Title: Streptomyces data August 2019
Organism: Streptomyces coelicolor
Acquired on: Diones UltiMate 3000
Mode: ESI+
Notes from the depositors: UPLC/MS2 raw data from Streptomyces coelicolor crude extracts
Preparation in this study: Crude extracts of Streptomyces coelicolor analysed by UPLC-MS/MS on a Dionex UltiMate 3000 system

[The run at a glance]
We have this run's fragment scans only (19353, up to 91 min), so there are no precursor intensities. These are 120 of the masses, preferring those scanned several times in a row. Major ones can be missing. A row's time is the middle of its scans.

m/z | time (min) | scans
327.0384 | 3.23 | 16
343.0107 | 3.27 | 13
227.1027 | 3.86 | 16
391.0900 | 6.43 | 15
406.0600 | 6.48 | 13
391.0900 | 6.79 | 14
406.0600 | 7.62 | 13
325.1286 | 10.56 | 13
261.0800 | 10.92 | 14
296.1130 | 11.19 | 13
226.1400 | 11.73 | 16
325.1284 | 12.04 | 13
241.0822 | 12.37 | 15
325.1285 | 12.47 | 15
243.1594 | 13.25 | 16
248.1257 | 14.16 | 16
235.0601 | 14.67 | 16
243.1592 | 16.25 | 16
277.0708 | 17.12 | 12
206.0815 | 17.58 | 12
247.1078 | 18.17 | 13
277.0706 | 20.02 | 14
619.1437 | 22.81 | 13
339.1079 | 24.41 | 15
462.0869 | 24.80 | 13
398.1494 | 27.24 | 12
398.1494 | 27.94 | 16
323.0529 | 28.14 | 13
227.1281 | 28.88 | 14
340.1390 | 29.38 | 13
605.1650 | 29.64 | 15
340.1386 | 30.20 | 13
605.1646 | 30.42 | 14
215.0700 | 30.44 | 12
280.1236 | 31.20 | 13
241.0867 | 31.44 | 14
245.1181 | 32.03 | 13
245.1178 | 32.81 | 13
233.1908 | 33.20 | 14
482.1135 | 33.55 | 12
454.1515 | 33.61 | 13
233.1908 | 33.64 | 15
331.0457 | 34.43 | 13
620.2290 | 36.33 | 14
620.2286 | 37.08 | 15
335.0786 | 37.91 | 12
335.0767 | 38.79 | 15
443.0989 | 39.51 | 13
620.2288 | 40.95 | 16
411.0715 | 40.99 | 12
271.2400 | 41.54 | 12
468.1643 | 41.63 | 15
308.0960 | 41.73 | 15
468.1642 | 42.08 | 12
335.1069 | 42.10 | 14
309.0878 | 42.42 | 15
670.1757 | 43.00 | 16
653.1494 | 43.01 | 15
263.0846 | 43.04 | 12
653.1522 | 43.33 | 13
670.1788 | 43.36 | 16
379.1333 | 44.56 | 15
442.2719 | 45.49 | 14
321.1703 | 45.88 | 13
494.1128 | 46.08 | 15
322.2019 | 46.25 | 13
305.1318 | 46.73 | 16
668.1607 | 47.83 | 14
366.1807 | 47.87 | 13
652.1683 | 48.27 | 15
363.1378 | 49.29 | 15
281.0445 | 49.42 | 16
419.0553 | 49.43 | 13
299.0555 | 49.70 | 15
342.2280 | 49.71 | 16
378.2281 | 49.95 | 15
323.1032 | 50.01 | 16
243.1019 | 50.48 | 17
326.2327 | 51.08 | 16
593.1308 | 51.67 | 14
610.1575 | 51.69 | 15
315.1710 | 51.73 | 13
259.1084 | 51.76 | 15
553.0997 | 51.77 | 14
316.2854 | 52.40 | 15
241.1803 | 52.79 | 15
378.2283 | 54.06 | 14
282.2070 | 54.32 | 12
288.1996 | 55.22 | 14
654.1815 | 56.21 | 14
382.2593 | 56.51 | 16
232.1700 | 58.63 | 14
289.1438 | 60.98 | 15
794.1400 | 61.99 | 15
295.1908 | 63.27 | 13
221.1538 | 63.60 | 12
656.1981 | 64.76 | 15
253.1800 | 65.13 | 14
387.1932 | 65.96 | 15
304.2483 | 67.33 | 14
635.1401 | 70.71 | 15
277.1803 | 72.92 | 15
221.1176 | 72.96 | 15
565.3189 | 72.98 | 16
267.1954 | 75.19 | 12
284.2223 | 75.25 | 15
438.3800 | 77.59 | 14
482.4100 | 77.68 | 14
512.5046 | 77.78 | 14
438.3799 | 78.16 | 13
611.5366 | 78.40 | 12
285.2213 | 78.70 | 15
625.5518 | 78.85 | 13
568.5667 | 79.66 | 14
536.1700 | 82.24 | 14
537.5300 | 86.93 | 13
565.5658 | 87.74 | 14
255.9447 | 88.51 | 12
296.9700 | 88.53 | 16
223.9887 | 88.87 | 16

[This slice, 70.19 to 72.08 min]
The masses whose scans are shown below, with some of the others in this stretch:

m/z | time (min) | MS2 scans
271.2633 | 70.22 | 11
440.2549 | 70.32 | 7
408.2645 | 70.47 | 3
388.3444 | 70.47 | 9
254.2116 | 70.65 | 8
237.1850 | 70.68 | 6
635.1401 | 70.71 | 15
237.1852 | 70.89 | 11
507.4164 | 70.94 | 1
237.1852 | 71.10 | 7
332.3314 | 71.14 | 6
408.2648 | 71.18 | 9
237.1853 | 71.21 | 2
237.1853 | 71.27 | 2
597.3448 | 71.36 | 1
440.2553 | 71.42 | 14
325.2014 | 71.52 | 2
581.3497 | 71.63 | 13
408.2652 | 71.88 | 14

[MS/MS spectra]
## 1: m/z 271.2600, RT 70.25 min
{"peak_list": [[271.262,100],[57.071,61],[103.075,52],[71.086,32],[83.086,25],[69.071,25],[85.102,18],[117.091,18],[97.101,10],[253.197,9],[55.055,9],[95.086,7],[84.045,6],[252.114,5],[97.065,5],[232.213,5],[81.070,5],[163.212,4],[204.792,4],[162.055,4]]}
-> Low-mass fragments fit 71.086 C5H11+, 69.071 C5H9+. Formula: undetermined. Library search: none.

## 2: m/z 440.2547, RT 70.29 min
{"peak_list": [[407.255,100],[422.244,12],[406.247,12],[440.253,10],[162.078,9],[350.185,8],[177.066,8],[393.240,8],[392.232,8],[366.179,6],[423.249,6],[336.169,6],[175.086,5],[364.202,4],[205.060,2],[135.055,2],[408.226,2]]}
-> Ion C25H34N3O4+; neutral C25H33N3O4, RDBE 11; structure open.
Peaks: 440.253 C25H34N3O4+ (precursor); 422.244 C25H32N3O3+ (loss of H2O); 392.232 C24H30N3O2+ (loss of CH4O2); 366.179 C21H24N3O3+ (loss of C4H10O); 364.202 C22H26N3O2+ (loss of C3H8O2); 350.185 C21H24N3O2+ (loss of C4H10O2); 336.169 C20H22N3O2+; 177.066 C9H9N2O2+; 175.086 C10H11N2O+

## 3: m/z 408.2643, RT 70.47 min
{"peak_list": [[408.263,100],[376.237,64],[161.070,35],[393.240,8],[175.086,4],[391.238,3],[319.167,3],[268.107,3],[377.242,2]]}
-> Ion formula probably C25H34N3O2+. This scan alone may not settle the call.
Peaks: 408.263 C25H34N3O2+ (precursor); 393.240 C24H31N3O2+•; 391.238 C25H31N2O2+ (loss of NH3); 376.237 C24H30N3O+ (loss of CH4O); 268.107 C15H14N3O2+; 175.086 C10H11N2O+; 161.070 C9H9N2O+

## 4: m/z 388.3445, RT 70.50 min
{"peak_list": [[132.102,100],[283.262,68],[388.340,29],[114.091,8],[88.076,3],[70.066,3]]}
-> Likely 2-[bis(2-hydroxyethyl)amino]ethyl hexadecanoate, CCCCCCCCCCCCCCCC(=O)OCCN(CCO)CCO or a close isomer (C22H45NO4, [M+H]+). Class: Fatty Acyls.
Peaks: 388.340 C22H46NO4+ (precursor); 283.262 C18H35O2+; 132.102 C6H14NO2+; 114.091 C6H12NO+

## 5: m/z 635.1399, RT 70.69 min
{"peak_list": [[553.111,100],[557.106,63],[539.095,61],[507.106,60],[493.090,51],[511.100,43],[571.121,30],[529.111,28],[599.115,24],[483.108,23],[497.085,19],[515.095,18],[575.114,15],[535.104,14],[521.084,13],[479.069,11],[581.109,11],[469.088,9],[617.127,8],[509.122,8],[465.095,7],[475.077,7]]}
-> Likely formula C32H26O14 ([M+H]+, ion C32H27O14+).
Peaks: 617.127 C32H25O13+ (loss of H2O); 599.115 C32H23O12+ (loss of 2 H2O); 581.109 C32H21O11+ (loss of 3 H2O); 571.121 C31H23O11+ (loss of CH2O2 + H2O); 557.106 C30H21O11+ (loss of C2H6O3); 553.111 C31H21O10+; 539.095 C30H19O10+; 535.104 C31H19O9+; 529.111 C29H21O10+; 521.084 C30H17O9+; 515.095 C28H19O10+; 511.100 C29H19O9+; 509.122 C30H21O8+; 507.106 C30H19O8+; 497.085 C28H17O9+; 493.090 C29H17O8+; 483.108 C28H19O8+; 465.095 C28H17O7+

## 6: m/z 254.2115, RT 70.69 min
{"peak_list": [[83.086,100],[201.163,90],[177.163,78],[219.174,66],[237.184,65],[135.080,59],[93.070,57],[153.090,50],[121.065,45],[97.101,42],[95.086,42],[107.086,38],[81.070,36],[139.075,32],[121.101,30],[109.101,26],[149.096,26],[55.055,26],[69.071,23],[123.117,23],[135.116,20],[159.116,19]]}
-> Ion formula C15H28NO2+; adduct and structure open.
Peaks: 237.184 C15H25O2+ (loss of NH3); 219.174 C15H23O+ (loss of H2O + NH3); 201.163 C15H21+ (loss of 2 H2O + NH3); 177.163 C13H21+ (loss of C2H7NO2); 159.116 C12H15+; 153.090 C9H13O2+; 139.075 C8H11O2+; 135.116 C10H15+; 135.080 C9H11O+; 123.117 C9H15+; 121.101 C9H13+; 121.065 C8H9O+; 109.101 C8H13+; 107.086 C8H11+; 97.101 C7H13+; 95.086 C7H11+; 93.070 C7H9+; 83.086 C6H11+; 81.070 C6H9+; 69.071 C5H9+; 55.055 C4H7+

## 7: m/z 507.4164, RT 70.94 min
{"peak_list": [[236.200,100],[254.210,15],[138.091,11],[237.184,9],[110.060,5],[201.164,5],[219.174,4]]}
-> Ion formula probably C30H55N2O4+.
Peaks: 254.210 C15H28NO2+; 237.184 C15H25O2+; 236.200 C15H26NO+; 219.174 C15H23O+; 201.164 C15H21+; 138.091 C8H12NO+; 110.060 C6H8NO+

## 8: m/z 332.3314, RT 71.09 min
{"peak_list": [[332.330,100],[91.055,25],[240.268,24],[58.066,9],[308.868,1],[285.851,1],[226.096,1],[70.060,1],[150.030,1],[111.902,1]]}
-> Benzyl-dimethyl-tetradecylammonium, CCCCCCCCCCCCCC[N+](C)(C)Cc1ccccc1 or a close isomer (C23H42N, [M]+). Class: Benzene and substituted derivatives.
Peaks: 332.330 C23H42N+ (precursor); 240.268 C16H34N+ (loss of C7H8); 91.055 C7H7+; 58.066 C3H8N+

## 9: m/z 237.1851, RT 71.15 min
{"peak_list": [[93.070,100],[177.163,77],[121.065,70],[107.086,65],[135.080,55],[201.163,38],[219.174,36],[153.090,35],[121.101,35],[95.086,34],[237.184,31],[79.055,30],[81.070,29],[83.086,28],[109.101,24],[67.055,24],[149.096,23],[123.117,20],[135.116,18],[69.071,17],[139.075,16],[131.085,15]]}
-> Ion formula C15H25O2+; adduct and structure open.
Peaks: 237.184 C15H25O2+ (precursor); 219.174 C15H23O+ (loss of H2O); 201.163 C15H21+ (loss of 2 H2O); 177.163 C13H21+ (loss of C2H4O2); 153.090 C9H13O2+ (loss of C6H12); 149.096 C10H13O+ (loss of C5H12O); 139.075 C8H11O2+ (loss of C7H14); 135.116 C10H15+; 135.080 C9H11O+; 123.117 C9H15+; 121.101 C9H13+; 121.065 C8H9O+; 109.101 C8H13+; 107.086 C8H11+; 95.086 C7H11+; 93.070 C7H9+; 83.086 C6H11+; 81.070 C6H9+; 79.055 C6H7+; 69.071 C5H9+; 67.055 C5H7+

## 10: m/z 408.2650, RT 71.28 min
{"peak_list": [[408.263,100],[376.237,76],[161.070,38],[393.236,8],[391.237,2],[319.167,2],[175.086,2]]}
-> Ion formula probably C25H34N3O2+. This scan alone may not settle the call.
Peaks: 408.263 C25H34N3O2+ (precursor); 376.237 C24H30N3O+ (loss of CH4O); 161.070 C9H9N2O+

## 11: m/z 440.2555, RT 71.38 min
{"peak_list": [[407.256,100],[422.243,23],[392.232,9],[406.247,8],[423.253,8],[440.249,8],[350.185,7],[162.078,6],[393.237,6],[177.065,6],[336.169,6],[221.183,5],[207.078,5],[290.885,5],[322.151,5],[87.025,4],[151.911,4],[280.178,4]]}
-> Ion formula C25H34N3O4+; adduct and structure open. This scan alone may not settle the call.

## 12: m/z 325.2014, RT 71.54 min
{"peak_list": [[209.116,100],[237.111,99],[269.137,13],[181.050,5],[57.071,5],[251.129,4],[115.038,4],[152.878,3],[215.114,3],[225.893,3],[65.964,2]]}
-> Likely formula C18H28O5 ([M+H]+, ion C18H29O5+).
Peaks: 269.137 C14H21O5+ (loss of C4H8); 237.111 C13H17O4+ (loss of C5H12O); 209.116 C12H17O3+; 181.050 C9H9O4+; 57.071 C4H9+

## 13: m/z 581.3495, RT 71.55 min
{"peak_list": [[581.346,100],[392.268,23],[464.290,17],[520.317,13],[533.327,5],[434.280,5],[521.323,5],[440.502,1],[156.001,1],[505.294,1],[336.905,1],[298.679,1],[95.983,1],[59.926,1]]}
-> Ranked ion formulas (unconfirmed): C35H49O7+ 0.19. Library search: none.

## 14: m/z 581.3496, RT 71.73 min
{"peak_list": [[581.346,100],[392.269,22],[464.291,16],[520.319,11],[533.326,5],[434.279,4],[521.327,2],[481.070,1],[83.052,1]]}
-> Ranked ion formulas (unconfirmed): C35H49O7+ 0.09. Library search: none.

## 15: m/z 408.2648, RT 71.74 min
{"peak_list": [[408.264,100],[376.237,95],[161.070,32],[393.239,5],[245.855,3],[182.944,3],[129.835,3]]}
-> Likely formula C25H33N3O2 ([M+H]+, ion C25H34N3O2+). This scan alone may not settle the call.
Peaks: 408.264 C25H34N3O2+ (precursor); 376.237 C24H30N3O+ (loss of CH4O); 161.070 C9H9N2O+
Structure candidates for C25H33N3O2 [M+H]+, most likely first: Premarineosin A, COC1=CC(c2ccc[nH]2)=NC12OC(C)CC1CCCCCCCc3ccc([nH]3)C12, p=0.27; COC1=CC(c2ccc[nH]2)=NC1=Cc1ccc(CCCCCCCCCC(C)=O)[nH]1, p=0.05; not listed, p=0.68

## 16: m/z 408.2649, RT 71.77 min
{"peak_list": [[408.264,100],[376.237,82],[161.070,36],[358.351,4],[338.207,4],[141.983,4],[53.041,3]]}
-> Ion formula probably C25H34N3O2+.
Peaks: 408.264 C25H34N3O2+ (precursor); 376.237 C24H30N3O+ (loss of CH4O); 161.070 C9H9N2O+
Structure candidates for C25H33N3O2 [M+H]+, most likely first: CCC(O)CC1CCCCCCc2cc1c(C=C1N=C(c3ccc[nH]3)C=C1OC)[nH]2, p=0.13; not listed, p=0.87

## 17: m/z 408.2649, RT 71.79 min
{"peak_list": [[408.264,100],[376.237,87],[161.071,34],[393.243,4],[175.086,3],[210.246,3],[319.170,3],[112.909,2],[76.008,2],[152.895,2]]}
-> Likely formula C25H33N3O2 ([M+H]+, ion C25H34N3O2+). This scan alone may not settle the call.
Peaks: 408.264 C25H34N3O2+ (precursor); 376.237 C24H30N3O+ (loss of CH4O); 161.071 C9H9N2O+
Structure candidates for C25H33N3O2 [M+H]+, most likely first: Premarineosin A, COC1=CC(c2ccc[nH]2)=NC12OC(C)CC1CCCCCCCc3ccc([nH]3)C12, p=0.27; COC1=CC(c2ccc[nH]2)=NC1=Cc1ccc(CCCCCCCCCC(C)=O)[nH]1, p=0.05; not listed, p=0.68

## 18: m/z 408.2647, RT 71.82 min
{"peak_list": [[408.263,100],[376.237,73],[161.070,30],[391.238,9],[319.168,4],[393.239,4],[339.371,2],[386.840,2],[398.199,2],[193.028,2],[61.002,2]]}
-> Likely formula C25H33N3O2 ([M+H]+, ion C25H34N3O2+). This scan alone may not settle the call.
Peaks: 408.263 C25H34N3O2+ (precursor); 391.238 C25H31N2O2+ (loss of NH3); 376.237 C24H30N3O+ (loss of CH4O); 319.168 C22H23O2+ (loss of C3H11N3); 161.070 C9H9N2O+
Structure candidates for C25H33N3O2 [M+H]+, most likely first: Premarineosin A, COC1=CC(c2ccc[nH]2)=NC12OC(C)CC1CCCCCCCc3ccc([nH]3)C12, p=0.27; COC1=CC(c2ccc[nH]2)=NC1=Cc1ccc(CCCCCCCCCC(C)=O)[nH]1, p=0.05; not listed, p=0.68

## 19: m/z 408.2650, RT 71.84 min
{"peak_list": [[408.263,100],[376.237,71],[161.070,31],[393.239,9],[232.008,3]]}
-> Likely formula C25H33N3O2 ([M+H]+, ion C25H34N3O2+).
Peaks: 408.263 C25H34N3O2+ (precursor); 393.239 C24H31N3O2+•; 376.237 C24H30N3O+ (loss of CH4O); 161.070 C9H9N2O+
Structure candidates for C25H33N3O2 [M+H]+, most likely first: Premarineosin A, COC1=CC(c2ccc[nH]2)=NC12OC(C)CC1CCCCCCCc3ccc([nH]3)C12, p=0.21; COC1=CC(c2ccc[nH]2)=NC1=Cc1ccc(CCCCCCCCCC(C)=O)[nH]1, p=0.06; CCCCC1CCCCC(O)Cc2cc1c(C=C1N=C(c3ccc[nH]3)C=C1OC)[nH]2 (in silico), p=0.03; not listed, p=0.70

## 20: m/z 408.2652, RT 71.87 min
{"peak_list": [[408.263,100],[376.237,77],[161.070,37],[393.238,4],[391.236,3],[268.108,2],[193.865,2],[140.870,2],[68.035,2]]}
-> Likely formula C25H33N3O2 ([M+H]+, ion C25H34N3O2+). This scan alone may not settle the call.
Peaks: 408.263 C25H34N3O2+ (precursor); 391.236 C25H31N2O2+ (loss of NH3); 376.237 C24H30N3O+ (loss of CH4O); 161.070 C9H9N2O+
Structure candidates for C25H33N3O2 [M+H]+, most likely first: Premarineosin A, COC1=CC(c2ccc[nH]2)=NC12OC(C)CC1CCCCCCCc3ccc([nH]3)C12, p=0.27; COC1=CC(c2ccc[nH]2)=NC1=Cc1ccc(CCCCCCCCCC(C)=O)[nH]1, p=0.05; not listed, p=0.68

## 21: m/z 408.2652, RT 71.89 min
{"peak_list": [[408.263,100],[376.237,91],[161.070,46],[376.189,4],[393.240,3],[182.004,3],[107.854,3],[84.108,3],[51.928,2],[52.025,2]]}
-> Likely formula C25H33N3O2 ([M+H]+, ion C25H34N3O2+).
Peaks: 408.263 C25H34N3O2+ (precursor); 376.237 C24H30N3O+ (loss of CH4O); 161.070 C9H9N2O+
Structure candidates for C25H33N3O2 [M+H]+, most likely first: Premarineosin A, COC1=CC(c2ccc[nH]2)=NC12OC(C)CC1CCCCCCCc3ccc([nH]3)C12, p=0.20; COC1=CC(c2ccc[nH]2)=NC1=Cc1ccc(CCCCCCCCCC(C)=O)[nH]1, p=0.06; CCCCC1CCCCC(O)Cc2cc1c(C=C1N=C(c3ccc[nH]3)C=C1OC)[nH]2 (in silico), p=0.03; not listed, p=0.71

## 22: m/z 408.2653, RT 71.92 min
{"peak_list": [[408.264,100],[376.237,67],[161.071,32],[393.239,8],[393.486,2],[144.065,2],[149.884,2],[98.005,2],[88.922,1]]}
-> Likely formula C25H33N3O2 ([M+H]+, ion C25H34N3O2+). This scan alone may not settle the call.
Peaks: 408.264 C25H34N3O2+ (precursor); 393.239 C24H31N3O2+•; 376.237 C24H30N3O+ (loss of CH4O); 161.071 C9H9N2O+
Structure candidates for C25H33N3O2 [M+H]+, most likely first: Premarineosin A, COC1=CC(c2ccc[nH]2)=NC12OC(C)CC1CCCCCCCc3ccc([nH]3)C12, p=0.27; COC1=CC(c2ccc[nH]2)=NC1=Cc1ccc(CCCCCCCCCC(C)=O)[nH]1, p=0.05; not listed, p=0.68

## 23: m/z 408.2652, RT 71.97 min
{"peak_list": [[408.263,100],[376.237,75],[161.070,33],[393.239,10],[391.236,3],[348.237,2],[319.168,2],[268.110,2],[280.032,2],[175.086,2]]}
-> Likely formula C25H33N3O2 ([M+H]+, ion C25H34N3O2+). This scan alone may not settle the call.
Peaks: 408.263 C25H34N3O2+ (precursor); 393.239 C24H31N3O2+•; 391.236 C25H31N2O2+ (loss of NH3); 376.237 C24H30N3O+ (loss of CH4O); 161.070 C9H9N2O+
Structure candidates for C25H33N3O2 [M+H]+, most likely first: Premarineosin A, COC1=CC(c2ccc[nH]2)=NC12OC(C)CC1CCCCCCCc3ccc([nH]3)C12, p=0.27; COC1=CC(c2ccc[nH]2)=NC1=Cc1ccc(CCCCCCCCCC(C)=O)[nH]1, p=0.05; not listed, p=0.68

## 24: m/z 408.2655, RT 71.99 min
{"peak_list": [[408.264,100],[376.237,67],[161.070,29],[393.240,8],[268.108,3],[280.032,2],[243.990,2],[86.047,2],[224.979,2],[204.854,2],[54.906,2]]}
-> Likely formula C25H33N3O2 ([M+H]+, ion C25H34N3O2+). This scan alone may not settle the call.
Peaks: 408.264 C25H34N3O2+ (precursor); 393.240 C24H31N3O2+•; 376.237 C24H30N3O+ (loss of CH4O); 268.108 C15H14N3O2+; 161.070 C9H9N2O+
Structure candidates for C25H33N3O2 [M+H]+, most likely first: Premarineosin A, COC1=CC(c2ccc[nH]2)=NC12OC(C)CC1CCCCCCCc3ccc([nH]3)C12, p=0.27; COC1=CC(c2ccc[nH]2)=NC1=Cc1ccc(CCCCCCCCCC(C)=O)[nH]1, p=0.05; not listed, p=0.68

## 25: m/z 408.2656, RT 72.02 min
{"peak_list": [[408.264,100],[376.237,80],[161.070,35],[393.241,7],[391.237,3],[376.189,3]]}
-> Likely formula C25H33N3O2 ([M+H]+, ion C25H34N3O2+).
Peaks: 408.264 C25H34N3O2+ (precursor); 376.237 C24H30N3O+ (loss of CH4O); 161.070 C9H9N2O+
Structure candidates for C25H33N3O2 [M+H]+, most likely first: Premarineosin A, COC1=CC(c2ccc[nH]2)=NC12OC(C)CC1CCCCCCCc3ccc([nH]3)C12, p=0.21; COC1=CC(c2ccc[nH]2)=NC1=Cc1ccc(CCCCCCCCCC(C)=O)[nH]1, p=0.06; CCCCC1CCCCC(O)Cc2cc1c(C=C1N=C(c3ccc[nH]3)C=C1OC)[nH]2 (in silico), p=0.03; not listed, p=0.70

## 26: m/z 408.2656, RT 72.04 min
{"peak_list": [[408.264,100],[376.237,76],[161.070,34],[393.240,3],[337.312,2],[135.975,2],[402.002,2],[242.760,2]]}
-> Likely formula C25H33N3O2 ([M+H]+, ion C25H34N3O2+).
Peaks: 408.264 C25H34N3O2+ (precursor); 376.237 C24H30N3O+ (loss of CH4O); 161.070 C9H9N2O+
Structure candidates for C25H33N3O2 [M+H]+, most likely first: Premarineosin A, COC1=CC(c2ccc[nH]2)=NC12OC(C)CC1CCCCCCCc3ccc([nH]3)C12, p=0.21; COC1=CC(c2ccc[nH]2)=NC1=Cc1ccc(CCCCCCCCCC(C)=O)[nH]1, p=0.06; CCCCC1CCCCC(O)Cc2cc1c(C=C1N=C(c3ccc[nH]3)C=C1OC)[nH]2 (in silico), p=0.03; not listed, p=0.70

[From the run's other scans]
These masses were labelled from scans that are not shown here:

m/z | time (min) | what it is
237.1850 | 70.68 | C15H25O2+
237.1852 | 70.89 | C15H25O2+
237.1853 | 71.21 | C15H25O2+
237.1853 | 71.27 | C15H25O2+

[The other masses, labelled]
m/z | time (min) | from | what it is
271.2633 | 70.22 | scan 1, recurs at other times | no label (perhaps background, or a peak's tail)
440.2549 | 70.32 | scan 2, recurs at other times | C25H34N3O4+ (perhaps background, or a peak's tail)
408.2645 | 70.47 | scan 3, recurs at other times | tentatively C25H34N3O2+ (perhaps background, or a peak's tail)
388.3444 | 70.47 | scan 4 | likely 2-[bis(2-hydroxyethyl)amino]ethyl hexadecanoate or an isomer, C22H45NO4 [M+H]+, usually a lab contaminant
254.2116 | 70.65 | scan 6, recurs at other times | C15H28NO2+ (perhaps background, or a peak's tail)
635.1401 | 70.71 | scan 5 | probably C32H26O14 [M+H]+
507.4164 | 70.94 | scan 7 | tentatively C30H55N2O4+
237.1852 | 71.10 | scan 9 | C15H25O2+
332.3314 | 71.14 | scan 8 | Benzyl-dimethyl-tetradecylammonium or an isomer, C23H42N [M]+, usually a lab contaminant
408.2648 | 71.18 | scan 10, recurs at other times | tentatively C25H34N3O2+ (perhaps background, or a peak's tail)
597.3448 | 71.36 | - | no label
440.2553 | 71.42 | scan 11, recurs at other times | probably C25H34N3O4+ (perhaps background, or a peak's tail)
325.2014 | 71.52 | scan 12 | probably C18H28O5 [M+H]+
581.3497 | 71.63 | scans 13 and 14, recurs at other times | no label (perhaps background, or a peak's tail)
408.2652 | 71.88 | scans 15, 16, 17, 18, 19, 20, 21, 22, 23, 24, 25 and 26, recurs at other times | probably C25H33N3O2 [M+H]+ (perhaps background, or a peak's tail)